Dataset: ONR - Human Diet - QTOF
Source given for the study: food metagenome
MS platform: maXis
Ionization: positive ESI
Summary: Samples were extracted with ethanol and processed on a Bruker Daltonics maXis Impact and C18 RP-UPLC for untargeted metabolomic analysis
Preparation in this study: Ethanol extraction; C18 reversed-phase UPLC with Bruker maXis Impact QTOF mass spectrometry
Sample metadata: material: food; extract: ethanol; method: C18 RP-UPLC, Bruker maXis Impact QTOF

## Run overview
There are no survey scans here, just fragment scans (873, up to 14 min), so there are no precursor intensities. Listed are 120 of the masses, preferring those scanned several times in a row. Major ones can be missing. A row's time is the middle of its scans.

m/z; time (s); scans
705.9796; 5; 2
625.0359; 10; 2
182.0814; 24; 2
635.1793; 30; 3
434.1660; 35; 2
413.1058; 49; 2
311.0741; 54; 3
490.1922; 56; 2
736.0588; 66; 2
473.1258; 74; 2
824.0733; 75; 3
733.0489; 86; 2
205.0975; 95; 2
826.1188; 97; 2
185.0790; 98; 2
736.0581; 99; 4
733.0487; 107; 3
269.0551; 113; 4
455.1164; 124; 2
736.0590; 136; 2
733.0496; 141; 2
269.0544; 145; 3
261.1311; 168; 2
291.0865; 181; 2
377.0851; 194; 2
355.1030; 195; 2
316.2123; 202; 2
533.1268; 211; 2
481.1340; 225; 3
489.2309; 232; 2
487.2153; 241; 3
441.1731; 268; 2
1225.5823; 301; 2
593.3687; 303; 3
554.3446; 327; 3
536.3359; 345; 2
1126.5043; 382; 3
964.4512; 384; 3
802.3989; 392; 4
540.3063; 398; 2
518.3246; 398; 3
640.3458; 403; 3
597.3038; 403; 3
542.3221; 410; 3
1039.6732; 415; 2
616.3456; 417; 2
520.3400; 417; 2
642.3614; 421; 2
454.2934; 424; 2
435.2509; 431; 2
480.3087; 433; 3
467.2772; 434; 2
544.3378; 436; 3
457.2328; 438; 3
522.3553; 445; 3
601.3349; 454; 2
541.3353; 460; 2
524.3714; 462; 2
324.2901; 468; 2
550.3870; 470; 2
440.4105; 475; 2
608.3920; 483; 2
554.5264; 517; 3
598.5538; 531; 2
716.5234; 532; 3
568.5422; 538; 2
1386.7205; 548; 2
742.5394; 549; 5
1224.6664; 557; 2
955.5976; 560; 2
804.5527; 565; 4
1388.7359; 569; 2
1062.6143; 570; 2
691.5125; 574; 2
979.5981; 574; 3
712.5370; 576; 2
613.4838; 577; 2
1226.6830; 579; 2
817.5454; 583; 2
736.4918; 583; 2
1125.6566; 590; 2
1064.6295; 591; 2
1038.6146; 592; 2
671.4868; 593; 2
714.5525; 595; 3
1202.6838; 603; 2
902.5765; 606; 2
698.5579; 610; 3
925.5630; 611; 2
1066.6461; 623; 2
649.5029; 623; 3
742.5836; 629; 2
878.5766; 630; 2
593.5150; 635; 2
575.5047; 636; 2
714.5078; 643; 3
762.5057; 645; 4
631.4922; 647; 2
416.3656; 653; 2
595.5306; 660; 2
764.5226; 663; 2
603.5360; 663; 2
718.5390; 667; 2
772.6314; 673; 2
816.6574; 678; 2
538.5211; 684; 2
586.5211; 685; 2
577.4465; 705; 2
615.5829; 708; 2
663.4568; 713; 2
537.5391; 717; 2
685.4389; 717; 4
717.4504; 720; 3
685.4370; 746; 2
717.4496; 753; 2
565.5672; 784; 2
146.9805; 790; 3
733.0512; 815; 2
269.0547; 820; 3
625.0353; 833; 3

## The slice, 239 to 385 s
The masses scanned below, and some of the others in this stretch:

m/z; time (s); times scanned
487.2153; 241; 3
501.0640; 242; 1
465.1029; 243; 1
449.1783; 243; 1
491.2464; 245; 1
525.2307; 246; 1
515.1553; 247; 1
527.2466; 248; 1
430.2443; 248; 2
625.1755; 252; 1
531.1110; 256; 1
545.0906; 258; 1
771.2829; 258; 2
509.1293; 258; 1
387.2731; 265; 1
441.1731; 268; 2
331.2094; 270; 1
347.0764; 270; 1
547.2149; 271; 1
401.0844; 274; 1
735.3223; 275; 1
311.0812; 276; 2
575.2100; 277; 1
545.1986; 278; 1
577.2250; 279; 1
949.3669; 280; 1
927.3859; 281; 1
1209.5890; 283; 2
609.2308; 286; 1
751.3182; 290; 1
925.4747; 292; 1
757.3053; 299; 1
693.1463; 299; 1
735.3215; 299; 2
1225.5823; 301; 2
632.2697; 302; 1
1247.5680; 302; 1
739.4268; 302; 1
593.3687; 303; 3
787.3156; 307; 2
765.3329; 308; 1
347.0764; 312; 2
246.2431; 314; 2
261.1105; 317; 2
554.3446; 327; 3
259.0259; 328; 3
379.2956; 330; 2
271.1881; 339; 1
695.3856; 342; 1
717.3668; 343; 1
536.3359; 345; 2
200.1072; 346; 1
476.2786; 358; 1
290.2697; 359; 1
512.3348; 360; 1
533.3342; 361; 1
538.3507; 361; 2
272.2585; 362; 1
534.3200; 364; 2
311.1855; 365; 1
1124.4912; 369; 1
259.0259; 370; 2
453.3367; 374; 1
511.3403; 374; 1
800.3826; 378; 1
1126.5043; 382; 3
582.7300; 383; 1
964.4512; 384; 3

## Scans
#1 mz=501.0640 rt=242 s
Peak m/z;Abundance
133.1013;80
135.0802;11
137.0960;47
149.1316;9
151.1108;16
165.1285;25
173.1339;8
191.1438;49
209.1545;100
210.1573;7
Composition C21H18NaO13+; not identified further. A better scan would help confirm this.

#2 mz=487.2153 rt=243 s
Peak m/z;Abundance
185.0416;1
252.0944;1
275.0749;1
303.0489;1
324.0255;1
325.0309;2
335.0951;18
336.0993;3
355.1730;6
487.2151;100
Ion C21H36NaO11+, likely [M+Na]+ of C21H36O11; structure open.
Peak assignments: 275.0749 C9H16NaO8+; 335.0951 C11H20NaO10+; 355.1730 C16H28NaO7+; 487.2151 C21H36NaO11+ precursor

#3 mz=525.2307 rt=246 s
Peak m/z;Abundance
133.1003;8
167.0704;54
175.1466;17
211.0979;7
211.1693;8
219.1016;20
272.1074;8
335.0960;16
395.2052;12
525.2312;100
Ion C24H38NaO11+, likely [M+Na]+ of C24H38O11; structure open. This ion alone may not settle the call.
Peak assignments: 167.0704 C9H11O3+; 211.0979 C11H15O4+; 211.1693 C13H23O2+; 219.1016 C13H15O3+; 335.0960 C11H20NaO10+; 395.2052 C19H32NaO7+; 525.2312 C24H38NaO11+ precursor

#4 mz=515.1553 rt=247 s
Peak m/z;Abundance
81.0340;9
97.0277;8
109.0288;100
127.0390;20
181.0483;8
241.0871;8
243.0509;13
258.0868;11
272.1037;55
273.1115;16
Fragments with one fitting formula: 127.0390 C6H7O3+, 109.0288 C6H5O2+, 81.0340 C5H5O+. No confident formula. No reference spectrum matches.

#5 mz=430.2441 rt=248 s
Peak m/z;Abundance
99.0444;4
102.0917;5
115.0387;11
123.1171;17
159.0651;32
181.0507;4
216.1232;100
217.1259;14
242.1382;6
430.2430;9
[M+H]+ of C21H35NO8, probably COC(=O)CCC(=O)OCCN1C(C)(C)CC(OC(=O)CCC(=O)OC)CC1(C)C. Class: Carboxylic acids and derivatives.
Peak assignments: 99.0444 C5H7O2+; 102.0917 C5H12NO+; 115.0387 C5H7O3+ (*C(=O)CCC(=O)OC); 123.1171 C9H15+; 159.0651 C7H11O4+ (*CCOC(=O)CCC(=O)OC); 216.1232 C10H18NO4+; 430.2430 C21H36NO8+ precursor
Candidates for C21H35NO8 [M+H]+, with the chance of each: COC(=O)CCC(=O)OCCN1C(C)(C)CC(OC(=O)CCC(=O)OC)CC1(C)C: 0.78; not listed: 0.22

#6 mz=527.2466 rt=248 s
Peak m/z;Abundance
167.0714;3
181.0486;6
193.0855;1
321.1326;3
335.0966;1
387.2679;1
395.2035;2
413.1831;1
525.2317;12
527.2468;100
Ion formula probably C24H40NaO11+.

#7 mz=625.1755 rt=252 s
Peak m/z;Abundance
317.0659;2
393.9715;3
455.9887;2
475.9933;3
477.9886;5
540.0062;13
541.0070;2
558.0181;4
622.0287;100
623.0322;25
Composition C28H33O16+; not identified further. Much of the strong signal is not assigned to this ion.

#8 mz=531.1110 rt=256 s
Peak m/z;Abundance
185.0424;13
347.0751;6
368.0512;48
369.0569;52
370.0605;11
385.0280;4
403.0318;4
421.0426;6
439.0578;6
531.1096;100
Ion C23H24NaO13+, likely [M+Na]+ of C23H24O13; structure open. Class: Flavonoids. This ion alone may not settle the call.
Peak assignments: 185.0424 C6H10NaO5+; 347.0751 C15H16NaO8+; 368.0512 C17H13NaO8+•; 403.0318 C18H11O11+; 421.0426 C18H13O12+; 531.1096 C23H24NaO13+ precursor

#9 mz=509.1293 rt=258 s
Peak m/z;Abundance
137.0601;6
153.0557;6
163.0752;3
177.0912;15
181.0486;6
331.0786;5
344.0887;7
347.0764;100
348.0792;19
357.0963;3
Comes out with scan 8, and the two masses fit one molecule, C23H24O13, as [M+Na]+ there and [M+H]+ here. So this ion is probably C23H25O13+.
Peak assignments: 137.0601 C8H9O2+; 153.0557 C8H9O3+; 177.0912 C11H13O2+; 347.0764 C17H15O8+
Candidates for C23H24O13 [M+H]+, with the chance of each: Syringetin-3-O-glucoside, COc1cc(-c2oc3cc(O)cc(O)c3c(=O)c2OC2OC(CO)C(O)C(O)C2O)cc(OC)c1O: 0.31; eupatolitin 3-glucoside, COc1cc2oc(-c3ccc(O)c(O)c3)c(OC3OC(CO)C(O)C(O)C3O)c(=O)c2c(O)c1OC: 0.05; not listed: 0.64

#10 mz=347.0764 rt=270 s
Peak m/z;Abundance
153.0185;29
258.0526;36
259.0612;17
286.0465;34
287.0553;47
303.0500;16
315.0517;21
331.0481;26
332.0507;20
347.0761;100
Syringetin, COc1cc(-c2oc3cc(O)cc(O)c3c(=O)c2O)cc(OC)c1O or a close isomer (C17H14O8, [M+H]+). Class: Flavonoids.
Peak assignments: 153.0185 C7H5O4+; 258.0526 C14H10O5+•; 259.0612 C14H11O5+ (loss of C3H4O3); 287.0553 C15H11O6+ (loss of C2H4O2); 303.0500 C15H11O7+ (loss of C2H4O); 315.0517 C16H11O7+ (loss of CH4O); 347.0761 C17H15O8+ precursor
Candidates for C17H14O8 [M+H]+, with the chance of each: Syringetin, COc1cc(-c2oc3cc(O)cc(O)c3c(=O)c2O)cc(OC)c1O: 0.16; not listed: 0.84

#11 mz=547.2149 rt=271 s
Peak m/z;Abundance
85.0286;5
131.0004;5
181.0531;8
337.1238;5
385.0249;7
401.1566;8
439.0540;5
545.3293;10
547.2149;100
Ion formula probably C26H36NaO11+.

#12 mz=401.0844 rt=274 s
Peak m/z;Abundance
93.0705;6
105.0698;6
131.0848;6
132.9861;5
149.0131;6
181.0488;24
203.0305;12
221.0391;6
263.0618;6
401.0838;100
Fragments with one fitting formula: 105.0698 C8H9+, 93.0705 C7H9+. No confident formula. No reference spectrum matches.

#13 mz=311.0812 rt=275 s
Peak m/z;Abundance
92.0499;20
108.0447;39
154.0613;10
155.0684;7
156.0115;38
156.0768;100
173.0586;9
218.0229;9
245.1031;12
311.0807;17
[M+H]+ of C12H14N4O4S, probably Sulfadimethoxine, COc1cc(NS(=O)(=O)c2ccc(N)cc2)nc(OC)n1. Class: Benzene and substituted derivatives.
Peak assignments: 92.0499 C6H6N+ (*c1ccc(N)cc1); 108.0447 C6H6NO+; 154.0613 C6H8N3O2+ (*Nc1cc(OC)nc(OC)n1); 156.0115 C6H6NO2S+ (*S(=O)(=O)c1ccc(N)cc1); 156.0768 C6H10N3O2+ (*Nc1cc(OC)nc(OC)n1); 218.0229 C6H8N3O4S+ (*S(=O)(=O)Nc1cc(OC)nc(OC)n1); 311.0807 C12H15N4O4S+ precursor
Candidates for C12H14N4O4S [M+H]+, with the chance of each: Sulfadimethoxine, COc1cc(NS(=O)(=O)c2ccc(N)cc2)nc(OC)n1: 0.79; sulphamoprine, COc1cc(OC)nc(NS(=O)(=O)c2ccc(N)cc2)n1: 0.09; Sulfadoxine, COc1ncnc(NS(=O)(=O)c2ccc(N)cc2)c1OC: 0.05; not listed: 0.07

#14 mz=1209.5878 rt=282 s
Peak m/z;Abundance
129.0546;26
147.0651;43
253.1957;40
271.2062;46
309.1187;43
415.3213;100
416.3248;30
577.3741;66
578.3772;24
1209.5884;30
Composition C57H93O27+; not identified further. Class: Steroids and steroid derivatives.
Peak assignments: 129.0546 C6H9O3+; 147.0651 C6H11O4+; 253.1957 C19H25+; 271.2062 C19H27O+; 309.1187 C12H21O9+; 415.3213 C27H43O3+; 1209.5884 C57H93O27+ precursor
Candidates, with the chance of each: CC1CCC2(OC1)OC1CC3C4CC=C5CC(OC6OC(CO)C(OC7OC(CO)C(O)C(OC8OC(COC9OC(CO)C(O)C(O)C9O)C(O)C(O)C8O)C7O)C(O)C6OC6OC(C)C(O)C(O)C6O)CCC5(C)C4CCC3(C)C1C2C as [M+H]+: 0.08; CC1=C(CCC(C)COC2OC(CO)C(O)C(O)C2O)OC2CC3C4CC=C5CC(OC6OC(CO)C(OC7OC(CO)C(O)C(OC8OC(CO)C(O)C(O)C8O)C7O)C(O)C6OC6OC(C)C(O)C(O)C6O)CCC5(C)C4CCC3(C)C12 as [M+H]+: 0.07; Trigoneoside XIIIa, CC(CCC1(O)OC2CC3C4CC=C5CC(OC6OC(CO)C(OC7OC(CO)C(O)C(OC8OC(CO)C(O)C(O)C8O)C7O)C(O)C6OC6OC(C)C(O)C(O)C6O)CCC5(C)C4CCC3(C)C2C1C)COC1OC(CO)C(O)C(O)C1O as [M+H-H2O]+: 0.05; not listed: 0.80

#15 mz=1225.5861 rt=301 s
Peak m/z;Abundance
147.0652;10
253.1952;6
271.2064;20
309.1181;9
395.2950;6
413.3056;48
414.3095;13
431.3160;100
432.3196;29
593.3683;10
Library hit: CC1OC(OC2C(CO)OC(OC3CCC4(C)C(=CCC5C4CCC4(C)C5CC5OC6(CCC(C)(COC7OC(CO)C(O)C(O)C7O)O6)C(C)C54)C3)C(OC3OC(CO)C(O)C(OC4OC(CO)C(O)C(O)C4O)C3O)C2O)C(O)C(O)C1O; C57H92O28; [M+H]+. Stereochemistry is not determined.
Peak assignments: 147.0652 C6H11O4+; 253.1952 C19H25+; 271.2064 C19H27O+; 309.1181 C12H21O9+; 395.2950 C27H39O2+; 413.3056 C27H41O3+; 431.3160 C27H43O4+

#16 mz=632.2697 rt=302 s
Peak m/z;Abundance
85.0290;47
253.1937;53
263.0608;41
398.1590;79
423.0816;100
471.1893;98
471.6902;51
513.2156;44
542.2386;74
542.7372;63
Fragments with one fitting formula: 85.0290 C4H5O2+. No confident formula. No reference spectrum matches.

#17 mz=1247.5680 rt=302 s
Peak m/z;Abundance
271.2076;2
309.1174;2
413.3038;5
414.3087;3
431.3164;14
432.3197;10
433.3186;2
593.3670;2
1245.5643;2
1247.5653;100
Elutes with scan 15, and together they fit one molecule, C57H92O28, as [M+H]+ there and [M+Na]+ here. [M+Na]+ of C57H92O28; probably CC1OC(OC2C(CO)OC(OC3CCC4(C)C(=CCC5C4CCC4(C)C5CC5OC6(CCC(C)(COC7OC(CO)C(O)C(O)C7O)O6)C(C)C54)C3)C(OC3OC(CO)C(O)C(OC4OC(CO)C(O)C(O)C4O)C3O)C2O)C(O)C(O)C1O or a near isomer.

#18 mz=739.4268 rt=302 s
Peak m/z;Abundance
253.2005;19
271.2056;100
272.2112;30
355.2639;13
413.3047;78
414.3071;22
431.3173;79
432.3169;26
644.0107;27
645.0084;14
[M+H]+ of C39H62O13; a weak lead is CC1OC(OC2C(OC3CCC4(C)C(=CCC5C4CCC4(C)C5CC5OC6(CCC(CO)CO6)C(C)C54)C3)OC(CO)C(O)C2O)C(O)C(O)C1O or something close to it.

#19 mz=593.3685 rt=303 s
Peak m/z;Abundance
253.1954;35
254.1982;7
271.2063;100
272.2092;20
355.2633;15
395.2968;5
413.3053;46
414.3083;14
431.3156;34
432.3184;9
[M+H]+ of C33H52O9; a weak lead is CC1C2C(CC3C4CC=C5CC(O)CCC5(C)C4CCC32C)OC12CCC(C)(COC1OC(CO)C(O)C(O)C1O)O2 or something close to it. Class: Steroids and steroid derivatives.
Peak assignments: 253.1954 C19H25+; 271.2063 C19H27O+; 355.2633 C24H35O2+; 395.2968 C27H39O2+; 413.3053 C27H41O3+

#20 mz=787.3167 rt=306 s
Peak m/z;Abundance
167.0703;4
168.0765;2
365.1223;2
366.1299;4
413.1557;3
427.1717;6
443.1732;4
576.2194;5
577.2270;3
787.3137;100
Ion C38H52NaO16+, likely [M+Na]+ of C38H52O16; structure open.
Peak assignments: 167.0703 C9H11O3+; 365.1223 C16H22NaO8+; 366.1299 C16H23NaO8+•; 413.1557 C30H21O2+; 427.1717 C31H23O2+; 576.2194 C27H37NaO12+•; 577.2270 C27H38NaO12+; 787.3137 C38H52NaO16+ precursor

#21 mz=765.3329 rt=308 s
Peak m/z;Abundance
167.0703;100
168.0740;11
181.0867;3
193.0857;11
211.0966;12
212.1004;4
Elutes with scan 20, and together they fit one molecule, C38H52O16, as [M+Na]+ there and [M+H]+ here. The ion is then C38H53O16+.
Peak assignments: 167.0703 C9H11O3+; 193.0857 C11H13O3+; 211.0966 C11H15O4+

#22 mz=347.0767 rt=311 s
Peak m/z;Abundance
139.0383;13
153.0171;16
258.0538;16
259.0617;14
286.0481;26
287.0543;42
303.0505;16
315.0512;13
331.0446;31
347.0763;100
Losses from the precursor: CH4O to 315.0512. No confident formula. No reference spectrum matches.

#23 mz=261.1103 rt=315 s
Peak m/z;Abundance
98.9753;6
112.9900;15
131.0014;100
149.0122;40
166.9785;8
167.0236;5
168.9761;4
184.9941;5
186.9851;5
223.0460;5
Probably not a sample metabolite as such: calcium adduct ion, CaC7H22N2O4Na+.

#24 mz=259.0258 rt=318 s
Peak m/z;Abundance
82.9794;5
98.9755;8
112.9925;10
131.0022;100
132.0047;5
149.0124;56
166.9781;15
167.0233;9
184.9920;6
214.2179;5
Likely metal adduct ion.

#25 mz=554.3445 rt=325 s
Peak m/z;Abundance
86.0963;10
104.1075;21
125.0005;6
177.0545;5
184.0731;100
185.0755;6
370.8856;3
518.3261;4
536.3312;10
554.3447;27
Ion C26H53NO9P+, likely [M+H]+ of C26H52NO9P; structure open.
Peak assignments: 86.0963 C5H12N+; 104.1075 C5H14NO+; 125.0005 C2H6O4P+; 177.0545 C10H9O3+; 184.0731 C5H15NO4P+; 554.3447 C26H53NO9P+ precursor
Candidates for C26H52NO9P [M+H]+, with the chance of each: CC(=O)OC(COCCCCCCCCCCCCCCCC(=O)O)COP(=O)([O-])OCC[N+](C)(C)C: 0.09; not listed: 0.91

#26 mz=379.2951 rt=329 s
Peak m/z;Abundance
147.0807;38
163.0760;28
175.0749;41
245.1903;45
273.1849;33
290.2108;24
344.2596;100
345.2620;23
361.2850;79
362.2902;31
Ion formula probably C22H39N2O3+.
Peak assignments: 147.0807 C10H11O+; 163.0760 C10H11O2+; 245.1903 C17H25O+; 344.2596 C22H34NO2+ (loss of H2O + NH3)

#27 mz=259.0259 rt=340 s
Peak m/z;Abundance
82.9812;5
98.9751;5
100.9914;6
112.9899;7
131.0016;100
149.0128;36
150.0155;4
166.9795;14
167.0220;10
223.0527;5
Likely metal adduct ion.

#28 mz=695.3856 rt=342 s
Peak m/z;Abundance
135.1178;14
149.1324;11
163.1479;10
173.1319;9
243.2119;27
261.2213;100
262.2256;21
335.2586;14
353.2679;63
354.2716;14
Ion formula probably C33H59O15+.
Peak assignments: 135.1178 C10H15+; 149.1324 C11H17+; 163.1479 C12H19+; 243.2119 C18H27+; 261.2213 C18H29O+; 335.2586 C21H35O3+

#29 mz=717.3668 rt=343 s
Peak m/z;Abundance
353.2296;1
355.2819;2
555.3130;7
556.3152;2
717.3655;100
Ion formula probably C33H58NaO15+. A better scan would help confirm this.

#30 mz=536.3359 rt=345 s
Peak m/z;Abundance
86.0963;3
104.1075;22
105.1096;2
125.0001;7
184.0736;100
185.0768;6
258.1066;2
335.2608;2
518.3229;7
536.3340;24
Tentatively the lipid LPC 18:2;O (C26H50NO8P, [M+H]+).
Peak assignments: 104.1075 C5H14NO+; 125.0001 C2H6O4P+; 184.0736 C5H15NO4P+; 536.3340 C26H51NO8P+ precursor

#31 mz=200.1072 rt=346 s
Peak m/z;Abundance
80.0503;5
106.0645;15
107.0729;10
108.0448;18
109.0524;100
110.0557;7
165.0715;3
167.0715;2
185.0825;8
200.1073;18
[M+H]+ of C13H13NO; a weak lead is 3-(4-methylanilino)phenol, Cc1ccc(Nc2cccc(O)c2)cc1 or something close to it.
Peak assignments: 80.0503 C5H6N+; 108.0448 C6H6NO+ (loss of C7H8); 109.0524 C6H7NO+•; 200.1073 C13H14NO+ precursor

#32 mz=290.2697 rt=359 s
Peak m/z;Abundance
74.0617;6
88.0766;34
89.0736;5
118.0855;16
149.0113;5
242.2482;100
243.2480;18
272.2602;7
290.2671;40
Ion C16H36NO3+, likely [M+H]+ of C16H35NO3; structure open. Class: Organonitrogen compounds.
Peak assignments: 88.0766 C4H10NO+; 242.2482 C15H32NO+ (loss of CH4O2); 272.2602 C16H34NO2+ (loss of H2O); 290.2671 C16H36NO3+ precursor
Candidates for C16H35NO3 [M+H]+, with the chance of each: N,N-bis(2-hydroxyethyl)dodecan-1-amine oxide, CCCCCCCCCCCC[N+]([O-])(CCO)CCO: 0.46; not listed: 0.54

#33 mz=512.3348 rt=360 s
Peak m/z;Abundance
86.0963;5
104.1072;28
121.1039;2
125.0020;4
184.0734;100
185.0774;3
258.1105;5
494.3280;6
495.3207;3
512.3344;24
Tentatively the lipid LPC 16:0;O (C24H50NO8P, [M+H]+).
Peak assignments: 86.0963 C5H12N+; 104.1072 C5H14NO+; 184.0734 C5H15NO4P+; 258.1105 C8H21NO6P+; 512.3344 C24H51NO8P+ precursor

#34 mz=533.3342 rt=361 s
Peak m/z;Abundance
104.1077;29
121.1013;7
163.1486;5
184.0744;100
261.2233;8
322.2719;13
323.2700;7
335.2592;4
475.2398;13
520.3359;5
Fragments with one fitting formula: 163.1486 C12H19+, 121.1013 C9H13+, 104.1077 C5H14NO+. Commonly read as 104.1077 (choline), though other structures fit. No confident formula. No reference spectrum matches.

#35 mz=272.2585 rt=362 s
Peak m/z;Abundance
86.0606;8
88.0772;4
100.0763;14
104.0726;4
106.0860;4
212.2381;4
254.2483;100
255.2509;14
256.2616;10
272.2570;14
Ion C16H34NO2+, likely [M+H]+ of C16H33NO2; structure open.
Peak assignments: 86.0606 C4H8NO+; 100.0763 C5H10NO+; 106.0860 C4H12NO2+; 254.2483 C16H32NO+ (loss of H2O); 272.2570 C16H34NO2+ precursor
Candidates for C16H33NO2 [M+H]+, with the chance of each: CCCCCCCCCCCCN1CCOC(O)C1 (in silico): 0.11; not listed: 0.89

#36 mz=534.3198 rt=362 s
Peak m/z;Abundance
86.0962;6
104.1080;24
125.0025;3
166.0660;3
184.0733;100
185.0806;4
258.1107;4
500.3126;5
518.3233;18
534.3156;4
Tentatively the lipid PC 18:2 (C26H48NO8P, [M+H]+).
Peak assignments: 86.0962 C5H12N+; 104.1080 C5H14NO+; 184.0733 C5H15NO4P+; 185.0806 C9H13O4+; 534.3156 C26H49NO8P+ precursor

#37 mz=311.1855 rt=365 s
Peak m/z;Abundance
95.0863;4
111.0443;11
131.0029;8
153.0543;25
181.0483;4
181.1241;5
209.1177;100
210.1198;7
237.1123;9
Ion C17H27O5+, likely [M+H]+ of C17H26O5; structure open.
Peak assignments: 95.0863 C7H11+; 111.0443 C6H7O2+; 153.0543 C8H9O3+; 209.1177 C12H17O3+; 237.1123 C13H17O4+ (loss of C4H10O)

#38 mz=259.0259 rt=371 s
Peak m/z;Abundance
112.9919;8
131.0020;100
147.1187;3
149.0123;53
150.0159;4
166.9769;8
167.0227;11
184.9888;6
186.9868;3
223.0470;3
Likely metal adduct ion.

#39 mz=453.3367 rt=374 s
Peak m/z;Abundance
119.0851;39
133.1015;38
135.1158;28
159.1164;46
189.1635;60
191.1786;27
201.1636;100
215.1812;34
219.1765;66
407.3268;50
[M+H-H2O]+ of C30H46O4; a weak lead is C=C(C)C1CCC2(C(=O)O)CCC3(C)C(CCC4C5(C)CCC(=O)C(C)(C)C5C(O)CC43C)C12 or something close to it. Class: Prenol lipids. A better scan would help confirm this.
Peak assignments: 119.0851 C9H11+; 133.1015 C10H13+; 159.1164 C12H15+; 189.1635 C14H21+; 201.1636 C15H21+
Candidates, with the chance of each: C=C(C)C1CCC2(C(=O)O)CCC3(C)C(CCC4C5(C)CCC(=O)C(C)(C)C5C(O)CC43C)C12 as [M+H-H2O]+: 0.31; CC(C)C1C2CC3(CCC4(C)C(=CCC5C6(C)CCC(=O)C(C)(C)C6CCC54C)C13)C(=O)O2 as [M+H]+: 0.03; not listed: 0.66

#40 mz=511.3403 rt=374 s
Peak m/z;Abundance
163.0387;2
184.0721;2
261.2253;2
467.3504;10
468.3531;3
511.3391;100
Ion C30H48NaO5+, likely [M+Na]+ of C30H48O5; structure open. Class: Prenol lipids.
Peak assignments: 163.0387 C9H7O3+; 467.3504 C29H48NaO3+ (loss of CO2); 511.3391 C30H48NaO5+ precursor
Candidates for C30H48O5 [M+Na]+, with the chance of each: Asiatic Acid, CC1CCC2(C(=O)O)CCC3(C)C(=CCC4C5(C)CC(O)C(O)C(C)(CO)C5CCC43C)C2C1C: 0.38; bayogenin, CC1(C)CCC2(C(=O)O)CCC3(C)C(=CCC4C5(C)CC(O)C(O)C(C)(CO)C5CCC43C)C2C1: 0.24; CC1(C)CCC2(C(=O)O)CCC3(C)C(=CCC4C5(CO)CC(O)C(O)C(C)(C)C5CCC43C)C2C1: 0.03; not listed: 0.35

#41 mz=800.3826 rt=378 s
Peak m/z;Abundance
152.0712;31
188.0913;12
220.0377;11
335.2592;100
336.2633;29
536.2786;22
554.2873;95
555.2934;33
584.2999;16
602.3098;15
Fragments with one fitting formula: 152.0712 C8H10NO2+. No confident formula. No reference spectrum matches.

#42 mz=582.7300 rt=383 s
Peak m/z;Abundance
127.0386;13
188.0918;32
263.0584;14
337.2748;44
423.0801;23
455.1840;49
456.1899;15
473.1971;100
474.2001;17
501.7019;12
No confident formula. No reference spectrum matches.

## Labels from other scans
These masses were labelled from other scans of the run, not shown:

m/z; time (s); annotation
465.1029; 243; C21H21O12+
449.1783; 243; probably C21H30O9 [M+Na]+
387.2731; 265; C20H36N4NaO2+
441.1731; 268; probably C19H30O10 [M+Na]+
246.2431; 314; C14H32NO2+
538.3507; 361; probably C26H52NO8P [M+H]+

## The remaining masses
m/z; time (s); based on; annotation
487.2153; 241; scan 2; probably C21H36O11 [M+Na]+
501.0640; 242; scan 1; probably C21H18NaO13+
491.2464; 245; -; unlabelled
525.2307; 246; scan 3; probably C24H38O11 [M+Na]+
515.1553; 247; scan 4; unlabelled
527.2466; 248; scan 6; tentatively C24H40NaO11+
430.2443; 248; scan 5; likely COC(=O)CCC(=O)OCCN1C(C)(C)CC(OC(=O)CCC(=O)OC)CC1(C)C, C21H35NO8 [M+H]+, usually a lab contaminant
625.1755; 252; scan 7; probably C28H33O16+ (the spectrum may be mixed)
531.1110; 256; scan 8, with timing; probably [M+Na]+ of the molecule that gives 509.1293 (C23H24O13)
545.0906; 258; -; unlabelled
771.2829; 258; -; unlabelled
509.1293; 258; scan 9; probably C23H24O13 [M+H]+
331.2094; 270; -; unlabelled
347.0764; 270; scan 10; Syringetin or an isomer, C17H14O8 [M+H]+
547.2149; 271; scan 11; tentatively C26H36NaO11+
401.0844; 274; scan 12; unlabelled
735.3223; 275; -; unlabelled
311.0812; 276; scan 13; likely Sulfadimethoxine, C12H14N4O4S [M+H]+, often an added standard
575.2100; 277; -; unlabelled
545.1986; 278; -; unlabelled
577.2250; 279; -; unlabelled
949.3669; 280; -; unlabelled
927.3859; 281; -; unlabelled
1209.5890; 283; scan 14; C57H93O27+
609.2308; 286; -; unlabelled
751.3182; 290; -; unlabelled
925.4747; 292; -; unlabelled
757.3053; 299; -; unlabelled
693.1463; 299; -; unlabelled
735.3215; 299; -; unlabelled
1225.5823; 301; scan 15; putatively CC1OC(OC2C(CO)OC(OC3CCC4(C)C(=CCC5C4CCC4(C)C5CC5OC6(CCC(C)(COC7OC(CO)C(O)C(O)C7O)O6)C(C)C54)C3)C(OC3OC(CO)C(O)C(OC4OC(CO)C(O)C(O)C4O)C3O)C2O)C(O)C(O)C1O or an isomer, C57H92O28 [M+H]+
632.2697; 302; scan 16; unlabelled
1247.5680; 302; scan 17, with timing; probably [M+Na]+ of the molecule that gives 1225.5823 (C57H92O28)
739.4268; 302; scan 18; tentatively CC1OC(OC2C(OC3CCC4(C)C(=CCC5C4CCC4(C)C5CC5OC6(CCC(CO)CO6)C(C)C54)C3)OC(CO)C(O)C2O)C(O)C(O)C1O or an isomer, C39H62O13 [M+H]+
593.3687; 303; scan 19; tentatively CC1C2C(CC3C4CC=C5CC(O)CCC5(C)C4CCC32C)OC12CCC(C)(COC1OC(CO)C(O)C(O)C1O)O2 or an isomer, C33H52O9 [M+H]+
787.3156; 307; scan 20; probably C38H52O16 [M+Na]+
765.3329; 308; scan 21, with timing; probably [M+H]+ of the molecule that gives 787.3156 (C38H52O16)
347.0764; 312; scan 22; unlabelled
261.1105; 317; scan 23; probably a calcium adduct ion
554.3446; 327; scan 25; probably C26H52NO9P [M+H]+
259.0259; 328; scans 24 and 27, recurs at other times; probably a metal adduct ion (perhaps background, or a peak's tail)
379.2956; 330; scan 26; tentatively C22H39N2O3+
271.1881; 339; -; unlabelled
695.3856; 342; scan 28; tentatively C33H59O15+
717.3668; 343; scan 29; tentatively C33H58NaO15+
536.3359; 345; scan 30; tentatively LPC 18:2;O, C26H50NO8P [M+H]+
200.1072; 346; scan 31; tentatively 3-(4-methylanilino)phenol or an isomer, C13H13NO [M+H]+
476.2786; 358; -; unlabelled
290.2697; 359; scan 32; probably C16H35NO3 [M+H]+
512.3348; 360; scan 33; tentatively LPC 16:0;O, C24H50NO8P [M+H]+
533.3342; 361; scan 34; unlabelled
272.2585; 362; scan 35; probably C16H33NO2 [M+H]+
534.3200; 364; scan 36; tentatively PC 18:2, C26H48NO8P [M+H]+
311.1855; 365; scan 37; probably C17H26O5 [M+H]+
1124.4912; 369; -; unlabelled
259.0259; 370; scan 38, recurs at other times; probably a metal adduct ion (perhaps background, or a peak's tail)
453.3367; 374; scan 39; tentatively C=C(C)C1CCC2(C(=O)O)CCC3(C)C(CCC4C5(C)CCC(=O)C(C)(C)C5C(O)CC43C)C12 or an isomer, C30H46O4 [M+H-H2O]+
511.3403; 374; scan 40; probably C30H48O5 [M+Na]+
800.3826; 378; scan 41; unlabelled
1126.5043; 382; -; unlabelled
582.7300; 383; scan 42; unlabelled
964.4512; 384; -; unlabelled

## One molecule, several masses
- At 258 s, 2 masses probably come from one molecule, C23H24O13: 509.1293 [M+H]+ and 531.1110 [M+Na]+.
- At 301 s, 2 masses probably come from one molecule, putatively CC1OC(OC2C(CO)OC(OC3CCC4(C)C(=CCC5C4CCC4(C)C5CC5OC6(CCC(C)(COC7OC(CO)C(O)C(O)C7O)O6)C(C)C54)C3)C(OC3OC(CO)C(O)C(OC4OC(CO)C(O)C(O)C4O)C3O)C2O)C(O)C(O)C1O or an isomer (C57H92O28): 1225.5823 [M+H]+ and 1247.5680 [M+Na]+.
- At 307 s, 2 masses probably come from one molecule, C38H52O16: 787.3156 [M+Na]+ and 765.3329 [M+H]+.